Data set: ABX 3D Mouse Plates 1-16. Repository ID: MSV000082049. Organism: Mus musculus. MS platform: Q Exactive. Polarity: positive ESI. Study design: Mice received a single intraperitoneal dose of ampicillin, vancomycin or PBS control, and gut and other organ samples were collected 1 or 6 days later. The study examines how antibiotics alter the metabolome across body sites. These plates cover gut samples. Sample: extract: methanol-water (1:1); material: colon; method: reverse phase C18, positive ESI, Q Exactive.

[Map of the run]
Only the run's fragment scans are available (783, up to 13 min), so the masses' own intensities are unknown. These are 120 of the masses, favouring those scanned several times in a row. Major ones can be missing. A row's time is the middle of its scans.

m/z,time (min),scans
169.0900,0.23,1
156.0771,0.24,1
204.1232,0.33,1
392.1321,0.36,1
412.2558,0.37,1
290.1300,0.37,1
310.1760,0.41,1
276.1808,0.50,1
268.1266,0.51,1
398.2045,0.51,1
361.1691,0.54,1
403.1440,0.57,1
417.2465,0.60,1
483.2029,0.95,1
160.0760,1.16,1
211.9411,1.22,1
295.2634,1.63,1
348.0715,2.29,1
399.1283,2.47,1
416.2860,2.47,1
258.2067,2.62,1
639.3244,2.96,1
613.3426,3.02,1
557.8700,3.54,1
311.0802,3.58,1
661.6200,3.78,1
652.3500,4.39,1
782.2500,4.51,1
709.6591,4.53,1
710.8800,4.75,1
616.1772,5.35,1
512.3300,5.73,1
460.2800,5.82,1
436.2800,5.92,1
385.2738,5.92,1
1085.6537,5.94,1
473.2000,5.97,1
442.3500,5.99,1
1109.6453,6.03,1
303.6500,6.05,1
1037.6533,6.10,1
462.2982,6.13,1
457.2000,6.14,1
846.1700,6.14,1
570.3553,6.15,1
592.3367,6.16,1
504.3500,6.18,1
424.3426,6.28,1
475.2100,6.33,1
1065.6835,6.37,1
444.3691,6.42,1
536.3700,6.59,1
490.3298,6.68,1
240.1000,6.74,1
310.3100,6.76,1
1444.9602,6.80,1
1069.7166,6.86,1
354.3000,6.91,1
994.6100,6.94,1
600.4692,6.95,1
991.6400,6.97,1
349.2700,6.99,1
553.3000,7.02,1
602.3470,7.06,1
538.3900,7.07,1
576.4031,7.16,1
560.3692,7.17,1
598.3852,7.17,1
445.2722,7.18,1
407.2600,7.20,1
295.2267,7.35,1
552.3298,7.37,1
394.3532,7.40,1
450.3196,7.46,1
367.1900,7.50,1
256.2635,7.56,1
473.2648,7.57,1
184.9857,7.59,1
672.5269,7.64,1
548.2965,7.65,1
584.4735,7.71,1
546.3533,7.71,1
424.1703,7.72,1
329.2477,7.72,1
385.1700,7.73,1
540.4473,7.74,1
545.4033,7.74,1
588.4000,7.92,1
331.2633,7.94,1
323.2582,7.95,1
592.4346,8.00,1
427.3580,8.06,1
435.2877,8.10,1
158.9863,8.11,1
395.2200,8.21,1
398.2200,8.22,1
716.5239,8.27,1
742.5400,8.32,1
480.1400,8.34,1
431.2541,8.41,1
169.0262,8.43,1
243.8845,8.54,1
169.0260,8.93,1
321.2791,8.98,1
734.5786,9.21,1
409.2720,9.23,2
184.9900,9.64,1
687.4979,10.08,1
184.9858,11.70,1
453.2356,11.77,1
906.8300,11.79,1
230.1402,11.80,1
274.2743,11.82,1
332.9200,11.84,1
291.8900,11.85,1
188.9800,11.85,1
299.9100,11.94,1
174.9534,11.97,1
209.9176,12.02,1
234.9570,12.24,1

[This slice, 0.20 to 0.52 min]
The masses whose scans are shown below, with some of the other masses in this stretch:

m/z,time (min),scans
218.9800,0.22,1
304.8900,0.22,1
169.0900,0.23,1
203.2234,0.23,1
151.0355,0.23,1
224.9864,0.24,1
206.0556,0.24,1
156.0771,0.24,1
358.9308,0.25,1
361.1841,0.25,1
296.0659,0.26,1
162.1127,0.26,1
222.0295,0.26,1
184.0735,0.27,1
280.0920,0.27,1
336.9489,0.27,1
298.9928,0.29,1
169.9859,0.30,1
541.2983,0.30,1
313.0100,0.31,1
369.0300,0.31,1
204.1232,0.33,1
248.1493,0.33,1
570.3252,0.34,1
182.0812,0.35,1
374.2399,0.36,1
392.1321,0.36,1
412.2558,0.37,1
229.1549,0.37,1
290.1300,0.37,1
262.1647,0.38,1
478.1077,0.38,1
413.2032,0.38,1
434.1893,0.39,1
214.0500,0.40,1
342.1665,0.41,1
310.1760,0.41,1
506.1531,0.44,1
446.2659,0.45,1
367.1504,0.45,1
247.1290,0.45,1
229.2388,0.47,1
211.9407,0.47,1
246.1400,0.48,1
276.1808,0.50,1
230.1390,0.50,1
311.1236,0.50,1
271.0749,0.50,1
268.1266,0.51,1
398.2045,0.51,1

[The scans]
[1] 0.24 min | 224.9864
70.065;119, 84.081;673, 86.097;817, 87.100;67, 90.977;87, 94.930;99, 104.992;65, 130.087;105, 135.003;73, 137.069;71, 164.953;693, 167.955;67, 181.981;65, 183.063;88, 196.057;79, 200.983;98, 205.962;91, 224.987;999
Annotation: Formula: undetermined. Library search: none.

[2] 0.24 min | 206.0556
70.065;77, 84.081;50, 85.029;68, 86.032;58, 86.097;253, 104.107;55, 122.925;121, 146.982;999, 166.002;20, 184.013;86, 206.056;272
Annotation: Likely Phosphocholine, C[N+](C)(C)CCOP(=O)([O-])O (C5H14NO4P, [M+Na]+). Class: Organic phosphoric acids and derivatives.
Candidates for C5H14NO4P [M+Na]+, with the chance of each: 86% Phosphocholine, C[N+](C)(C)CCOP(=O)([O-])O; 14% something else
Fragment ions: 70.065: C4H8N+; 84.081: C5H10N+; 86.097: C5H12N+; 104.107: C5H14NO+ choline; 146.982: C2H5NaO4P+; 206.056: precursor

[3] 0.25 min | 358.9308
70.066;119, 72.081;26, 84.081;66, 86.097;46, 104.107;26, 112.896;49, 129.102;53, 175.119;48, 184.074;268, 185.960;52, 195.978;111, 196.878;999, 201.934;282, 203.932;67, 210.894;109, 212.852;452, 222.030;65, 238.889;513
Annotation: Reads as inorganic or metal-containing ion.

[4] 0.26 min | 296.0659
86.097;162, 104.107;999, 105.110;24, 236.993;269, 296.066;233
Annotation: Likely Glycero-3-phosphocholine, C[N+](C)(C)CCOP(=O)([O-])OCC(O)CO (C8H20NO6P, [M+K]+). Class: Glycerophospholipids.
Candidates for C8H20NO6P [M+K]+, with the chance of each: 87% Glycero-3-phosphocholine, C[N+](C)(C)CCOP(=O)([O-])OCC(O)CO; 13% something else
Fragment ions: 86.097: C5H12N+; 104.107: C5H14NO+ choline; 236.993: C5H11KO6P+; 296.066: precursor

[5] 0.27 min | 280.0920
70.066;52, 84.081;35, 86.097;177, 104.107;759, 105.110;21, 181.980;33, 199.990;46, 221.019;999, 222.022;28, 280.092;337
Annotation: Elutes with scan 4, and together they fit one molecule, C8H20NO6P, as [M+K]+ there and [M+Na]+ here. C8H20NO6P, seen as [M+Na]+; assigned to Glycero-3-phosphocholine, C[N+](C)(C)CCOP(=O)([O-])OCC(O)CO. Class: Glycerophospholipids.
Candidates for C8H20NO6P [M+Na]+, with the chance of each: 97% Glycero-3-phosphocholine, C[N+](C)(C)CCOP(=O)([O-])OCC(O)CO; 3% something else
Fragment ions: 70.066: C4H8N+; 86.097: C5H12N+; 104.107: C5H14NO+ choline; 221.019: C5H11NaO6P+; 280.092: precursor

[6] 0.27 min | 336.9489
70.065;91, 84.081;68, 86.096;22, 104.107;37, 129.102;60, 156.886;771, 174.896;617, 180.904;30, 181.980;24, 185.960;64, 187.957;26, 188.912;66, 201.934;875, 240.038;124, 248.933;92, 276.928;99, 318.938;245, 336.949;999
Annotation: Reads as inorganic or metal-containing ion.

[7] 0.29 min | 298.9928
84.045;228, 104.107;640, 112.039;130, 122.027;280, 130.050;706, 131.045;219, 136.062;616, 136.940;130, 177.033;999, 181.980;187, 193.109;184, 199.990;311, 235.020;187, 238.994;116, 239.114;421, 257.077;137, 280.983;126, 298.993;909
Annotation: Mass differences fit H2O to 280.983, C6H10O5 to 136.940. Fragments with one fitting formula: 84.045 C4H6NO+. Formula: undetermined. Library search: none.

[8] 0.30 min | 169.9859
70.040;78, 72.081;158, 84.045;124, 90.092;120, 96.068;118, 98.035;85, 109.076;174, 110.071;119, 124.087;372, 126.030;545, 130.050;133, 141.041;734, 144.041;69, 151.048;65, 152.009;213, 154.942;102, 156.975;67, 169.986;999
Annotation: Formula: undetermined. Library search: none.

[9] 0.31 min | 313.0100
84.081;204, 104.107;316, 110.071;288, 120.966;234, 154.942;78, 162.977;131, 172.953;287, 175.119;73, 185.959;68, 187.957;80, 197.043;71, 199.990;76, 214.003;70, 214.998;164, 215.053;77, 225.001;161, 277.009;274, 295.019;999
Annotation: Fragments with one fitting formula: 110.071 C5H8N3+, 104.107 C5H14NO+, 84.081 C5H10N+. Formula: undetermined. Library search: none.

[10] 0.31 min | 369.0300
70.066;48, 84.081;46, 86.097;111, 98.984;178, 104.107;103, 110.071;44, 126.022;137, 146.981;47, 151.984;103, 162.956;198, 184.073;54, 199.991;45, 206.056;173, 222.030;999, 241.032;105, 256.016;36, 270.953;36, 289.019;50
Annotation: Fragments with one fitting formula: 104.107 C5H14NO+, 86.097 C5H12N+. Formula: undetermined. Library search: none.

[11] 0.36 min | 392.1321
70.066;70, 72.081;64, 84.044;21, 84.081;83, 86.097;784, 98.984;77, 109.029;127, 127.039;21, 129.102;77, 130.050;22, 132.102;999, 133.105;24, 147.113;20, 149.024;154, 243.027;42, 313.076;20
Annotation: Ranked ion formulas (unconfirmed): C17H23NNaO8+ 0.59. The first would be C17H23NO8 as [M+Na]+. Under C17H23NNaO8+: fragments: 243.027 C11H8NaO5+, 149.024 C8H5O3+, 132.102 C6H14NO2+, 109.029 C6H5O2+, 86.097 C5H12N+, 84.081 C5H10N+, 72.081 C4H10N+, 70.066 C4H8N+. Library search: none.

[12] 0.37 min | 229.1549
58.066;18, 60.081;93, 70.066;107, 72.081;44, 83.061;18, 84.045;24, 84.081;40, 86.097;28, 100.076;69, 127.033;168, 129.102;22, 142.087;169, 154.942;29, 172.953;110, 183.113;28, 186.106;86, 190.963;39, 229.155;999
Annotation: Tentatively Tmap, CC(C(=O)N1CCCC1C(=O)[O-])[N+](C)(C)C (C11H21N2O3, [M]+). A better scan would help confirm this.
Candidates for C11H20N2O3 [M]+, with the chance of each: 67% Tmap, CC(C(=O)N1CCCC1C(=O)[O-])[N+](C)(C)C; 33% something else
Fragment ions: 58.066: C3H8N+; 60.081: C3H10N+; 70.066: C4H8N+; 72.081: C4H10N+; 83.061: C4H7N2+; 84.045: C4H6NO+; 84.081: C5H10N+; 86.097: C5H12N+; 100.076: C5H10NO+; 129.102: C6H13N2O+; 142.087: C7H12NO2+; 183.113: C9H15N2O2+; 229.155: precursor

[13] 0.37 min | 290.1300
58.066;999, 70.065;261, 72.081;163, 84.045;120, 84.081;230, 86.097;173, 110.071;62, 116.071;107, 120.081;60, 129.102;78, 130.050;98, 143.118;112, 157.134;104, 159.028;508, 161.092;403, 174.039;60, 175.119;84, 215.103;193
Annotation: Fragments with one fitting formula: 161.092 C6H13N2O3+, 157.134 C8H17N2O+, 143.118 C7H15N2O+, 129.102 C6H13N2O+, 120.081 C8H10N+, 110.071 C5H8N3+, 86.097 C5H12N+, 84.081 C5H10N+, 84.045 C4H6NO+, 72.081 C4H10N+, 70.065 C4H8N+, 58.066 C3H8N+. Formula: undetermined. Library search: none.

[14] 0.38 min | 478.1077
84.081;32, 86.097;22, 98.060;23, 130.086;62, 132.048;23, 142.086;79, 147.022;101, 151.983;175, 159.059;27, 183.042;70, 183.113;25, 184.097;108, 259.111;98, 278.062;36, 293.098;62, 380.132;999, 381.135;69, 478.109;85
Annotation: Mass differences fit H3PO4 to 380.132. Fragments with one fitting formula: 142.086 C7H12NO2+, 130.086 C6H12NO2+. Formula: undetermined. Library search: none.

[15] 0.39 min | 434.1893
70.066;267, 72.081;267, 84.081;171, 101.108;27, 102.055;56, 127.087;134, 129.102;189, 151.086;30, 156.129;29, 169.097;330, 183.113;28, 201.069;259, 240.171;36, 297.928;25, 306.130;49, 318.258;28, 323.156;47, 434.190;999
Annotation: Tentative composition C17H32N5O4S2+.
Fragment ions: 70.066: C4H8N+; 72.081: C4H10N+; 84.081: C5H10N+; 101.108: C5H13N2+; 102.055: C4H8NO2+; 127.087: C6H11N2O+; 129.102: C6H13N2O+; 169.097: C8H13N2O2+; 183.113: C9H15N2O2+; 240.171: C12H22N3O2+; 306.130: C12H24N3O2S2+; 323.156: C12H27N4O2S2+; 434.190: precursor

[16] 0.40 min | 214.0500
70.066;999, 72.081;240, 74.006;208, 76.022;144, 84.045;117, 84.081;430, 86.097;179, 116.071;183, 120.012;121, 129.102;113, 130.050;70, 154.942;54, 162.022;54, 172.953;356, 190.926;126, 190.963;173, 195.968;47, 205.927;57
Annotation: Tentative composition C7H13NNaO3S+. Class: Carboxylic acids and derivatives.
Candidates for C7H13NO3S [M+Na]+, with the chance of each: 20% N-acetyl-dl-methionine, CSCCC(NC(C)=O)C(=O)O; 80% something else
Fragment ions: 70.066: C4H8N+; 72.081: C4H10N+; 74.006: C2H4NS+; 76.022: C2H6NS+; 84.045: C4H6NO+; 84.081: C5H10N+; 86.097: C5H12N+; 116.071: C5H10NO2+; 120.012: C3H6NO2S+; 130.050: C5H8NO3+; 162.022: C5H8NO3S+

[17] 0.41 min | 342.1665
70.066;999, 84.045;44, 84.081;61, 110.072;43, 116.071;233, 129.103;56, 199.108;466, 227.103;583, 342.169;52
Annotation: Likely Pro-Glu-Pro, O=C(O)CCC(NC(=O)C1CCCN1)C(=O)N1CCCC1C(=O)O or a close isomer (C15H23N3O6, [M+H]+). Class: Polypeptides.
Fragment ions: 70.066: C4H8N+; 84.045: C4H6NO+; 84.081: C5H10N+; 110.072: C5H8N3+; 116.071: C5H10NO2+; 129.103: C6H13N2O+; 199.108: C9H15N2O3+; 227.103: C10H15N2O4+; 342.169: precursor

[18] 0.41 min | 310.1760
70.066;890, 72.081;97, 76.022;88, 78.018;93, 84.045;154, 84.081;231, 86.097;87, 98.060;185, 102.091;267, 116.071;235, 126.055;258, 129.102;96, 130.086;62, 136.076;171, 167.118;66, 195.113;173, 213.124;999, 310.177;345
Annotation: Likely Pro-Pro-Pro, O=C(O)C1CCCN1C(=O)C1CCCN1C(=O)C1CCCN1 or a close isomer (C15H23N3O4, [M+H]+). Class: Polypeptides.
Fragment ions: 70.066: C4H8N+; 72.081: C4H10N+; 84.045: C4H6NO+; 84.081: C5H10N+; 86.097: C5H12N+; 98.060: C5H8NO+; 102.091: C5H12NO+; 116.071: C5H10NO2+; 126.055: C6H8NO2+; 129.102: C6H13N2O+; 130.086: C6H12NO2+; 136.076: C8H10NO+; 167.118: C9H15N2O+; 195.113: C10H15N2O2+; 213.124: C10H17N2O3+; 310.177: precursor

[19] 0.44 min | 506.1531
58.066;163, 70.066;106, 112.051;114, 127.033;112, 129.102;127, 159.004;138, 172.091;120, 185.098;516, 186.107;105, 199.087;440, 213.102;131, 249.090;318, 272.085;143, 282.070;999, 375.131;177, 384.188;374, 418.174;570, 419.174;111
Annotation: Fragments with one fitting formula: 112.051 C4H6N3O+, 70.066 C4H8N+, 58.066 C3H8N+. Formula: undetermined. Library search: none.

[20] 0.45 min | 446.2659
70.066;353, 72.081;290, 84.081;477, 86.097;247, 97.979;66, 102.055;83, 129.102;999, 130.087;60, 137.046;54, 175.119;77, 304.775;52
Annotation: Fragments with one fitting formula: 130.087 C6H12NO2+, 129.102 C6H13N2O+, 102.055 C4H8NO2+, 86.097 C5H12N+, 84.081 C5H10N+, 72.081 C4H10N+, 70.066 C4H8N+. Formula: undetermined. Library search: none.

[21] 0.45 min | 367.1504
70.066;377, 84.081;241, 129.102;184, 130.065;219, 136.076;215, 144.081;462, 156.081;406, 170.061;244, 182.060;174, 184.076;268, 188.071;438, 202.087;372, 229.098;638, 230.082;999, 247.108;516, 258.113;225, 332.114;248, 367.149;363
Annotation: Tentatively Tryptophan 2-C-mannoside, NC(Cc1c(C2OC(CO)C(O)C(O)C2O)[nH]c2ccccc12)C(=O)O (C17H22N2O7, [M+H]+).
Candidates for C17H22N2O7 [M+H]+, with the chance of each: 54% Tryptophan 2-C-mannoside, NC(Cc1c(C2OC(CO)C(O)C(O)C2O)[nH]c2ccccc12)C(=O)O; 12% 1-beta-D-Glucopyranosyl-L-tryptophan, NC(Cc1cn(C2OC(CO)C(O)C(O)C2O)c2ccccc12)C(=O)O; 7% O=C(O)C1Cc2c([nH]c3ccccc23)C(C(O)C(O)C(O)C(O)CO)N1; 3% NC(Cc1c[nH]c2ccccc12)C(=O)OC1C(O)OC(CO)C(O)C1O; 24% something else
Fragment ions: 70.066: C4H8N+; 84.081: C5H10N+; 129.102: C6H13N2O+; 130.065: C9H8N+; 136.076: C8H10NO+; 144.081: C10H10N+; 156.081: C11H10N+; 170.061: C11H8NO+; 182.060: C12H8NO+; 184.076: C12H10NO+; 188.071: C11H10NO2+; 202.087: C12H12NO2+; 229.098: C13H13N2O2+; 230.082: C13H12NO3+; 247.108: C13H15N2O3+; 258.113: C15H16NO3+; 332.114: C17H18NO6+; 367.149: precursor

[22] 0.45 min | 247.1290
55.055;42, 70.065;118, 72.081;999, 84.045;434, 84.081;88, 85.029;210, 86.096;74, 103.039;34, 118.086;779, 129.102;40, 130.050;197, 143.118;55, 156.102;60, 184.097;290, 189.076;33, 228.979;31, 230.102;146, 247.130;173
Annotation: Tentatively gamma-glutamylvaline, CC(C)C(NC(=O)CCC(N)C(=O)O)C(=O)O (C10H18N2O5, [M+H]+). Class: Carboxylic acids and derivatives.
Candidates for C10H18N2O5 [M+H]+, with the chance of each: 69% gamma-glutamylvaline, CC(C)C(NC(=O)CCC(N)C(=O)O)C(=O)O; 4% 2-amino-5-[[(1S)-1-carboxybutyl]amino]-5-oxopentanoic acid, CCCC(NC(=O)CCC(N)C(=O)O)C(=O)O; 27% something else
Fragment ions: 55.055: C4H7+; 70.065: C4H8N+; 72.081: C4H10N+; 84.045: C4H6NO+; 84.081: C5H10N+; 85.029: C4H5O2+; 86.096: C5H12N+; 118.086: C5H12NO2+; 129.102: C6H13N2O+; 130.050: C5H8NO3+; 143.118: C7H15N2O+; 156.102: C8H14NO2+; 184.097: C9H14NO3+; 230.102: C10H16NO5+; 247.130: precursor

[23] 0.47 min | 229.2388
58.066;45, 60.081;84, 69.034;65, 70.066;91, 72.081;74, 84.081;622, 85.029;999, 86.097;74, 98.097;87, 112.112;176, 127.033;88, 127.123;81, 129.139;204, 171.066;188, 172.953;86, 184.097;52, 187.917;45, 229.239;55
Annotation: C12H29N4+; most likely C12H28N4 as [M+H]+. No structure assigned.

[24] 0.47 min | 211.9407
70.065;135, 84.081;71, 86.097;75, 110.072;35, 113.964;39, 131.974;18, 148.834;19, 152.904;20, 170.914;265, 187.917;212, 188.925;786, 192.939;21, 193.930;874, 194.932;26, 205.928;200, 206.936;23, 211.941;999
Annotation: Reads as inorganic or metal-containing ion.

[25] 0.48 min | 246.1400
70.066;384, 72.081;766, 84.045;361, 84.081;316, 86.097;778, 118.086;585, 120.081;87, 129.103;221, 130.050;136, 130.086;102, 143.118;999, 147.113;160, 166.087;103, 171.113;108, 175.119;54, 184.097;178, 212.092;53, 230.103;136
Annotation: Fragments with one fitting formula: 171.113 C8H15N2O2+, 143.118 C7H15N2O+, 129.103 C6H13N2O+. Formula: undetermined. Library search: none.

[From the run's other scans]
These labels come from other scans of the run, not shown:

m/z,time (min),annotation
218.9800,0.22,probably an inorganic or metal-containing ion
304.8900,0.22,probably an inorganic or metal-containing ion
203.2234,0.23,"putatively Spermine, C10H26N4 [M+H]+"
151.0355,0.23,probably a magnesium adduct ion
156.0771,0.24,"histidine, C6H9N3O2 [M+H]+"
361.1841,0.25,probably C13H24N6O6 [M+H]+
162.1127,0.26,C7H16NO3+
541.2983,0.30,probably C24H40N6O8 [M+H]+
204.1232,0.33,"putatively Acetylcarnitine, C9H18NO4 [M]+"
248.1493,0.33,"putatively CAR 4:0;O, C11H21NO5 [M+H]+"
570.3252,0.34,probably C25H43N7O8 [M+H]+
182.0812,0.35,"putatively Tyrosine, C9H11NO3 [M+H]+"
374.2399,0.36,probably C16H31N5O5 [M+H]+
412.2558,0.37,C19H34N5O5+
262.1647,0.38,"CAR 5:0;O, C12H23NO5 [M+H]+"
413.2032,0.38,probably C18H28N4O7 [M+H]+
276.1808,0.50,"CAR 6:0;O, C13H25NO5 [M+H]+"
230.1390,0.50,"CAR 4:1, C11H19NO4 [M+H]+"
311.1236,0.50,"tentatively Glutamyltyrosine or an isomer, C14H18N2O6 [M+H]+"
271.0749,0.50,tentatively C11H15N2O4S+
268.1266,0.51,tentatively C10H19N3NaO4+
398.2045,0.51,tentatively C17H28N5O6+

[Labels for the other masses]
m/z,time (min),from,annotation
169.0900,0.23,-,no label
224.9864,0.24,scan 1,no label
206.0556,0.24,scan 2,"likely Phosphocholine, C5H14NO4P [M+Na]+"
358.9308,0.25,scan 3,probably an inorganic or metal-containing ion
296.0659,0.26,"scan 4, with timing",probably [M+K]+ of the molecule that gives 280.0920 (Glycero-3-phosphocholine)
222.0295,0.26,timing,probably [M+K]+ of the molecule that gives 206.0556 (likely Phosphocholine)
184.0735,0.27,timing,probably [M+H]+ of the molecule that gives 206.0556 (likely Phosphocholine)
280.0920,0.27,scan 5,"Glycero-3-phosphocholine, C8H20NO6P [M+Na]+"
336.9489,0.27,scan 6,probably an inorganic or metal-containing ion
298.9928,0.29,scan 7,no label
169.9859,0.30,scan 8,no label
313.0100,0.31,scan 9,no label
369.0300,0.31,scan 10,no label
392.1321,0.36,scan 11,no label
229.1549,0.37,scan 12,"tentatively Tmap, C11H21N2O3 [M]+"
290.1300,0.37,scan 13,no label
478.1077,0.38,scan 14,no label
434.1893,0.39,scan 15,tentatively C17H32N5O4S2+
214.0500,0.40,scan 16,tentatively C7H13NNaO3S+
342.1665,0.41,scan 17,"likely Pro-Glu-Pro or an isomer, C15H23N3O6 [M+H]+"
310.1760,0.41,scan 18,"likely Pro-Pro-Pro or an isomer, C15H23N3O4 [M+H]+"
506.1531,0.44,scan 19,no label
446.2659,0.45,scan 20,no label
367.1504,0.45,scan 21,"tentatively Tryptophan 2-C-mannoside, C17H22N2O7 [M+H]+"
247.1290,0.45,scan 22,"tentatively gamma-glutamylvaline, C10H18N2O5 [M+H]+"
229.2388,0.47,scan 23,probably C12H28N4 [M+H]+
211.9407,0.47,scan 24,probably an inorganic or metal-containing ion
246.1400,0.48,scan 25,no label

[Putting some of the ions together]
- At 0.24 min, 3 masses probably come from one molecule, likely Phosphocholine (C5H14NO4P): 206.0556 [M+Na]+, 184.0735 [M+H]+ and 222.0295 [M+K]+.
- At 0.27 min, 2 masses probably come from one molecule, Glycero-3-phosphocholine (C8H20NO6P): 280.0920 [M+Na]+ and 296.0659 [M+K]+.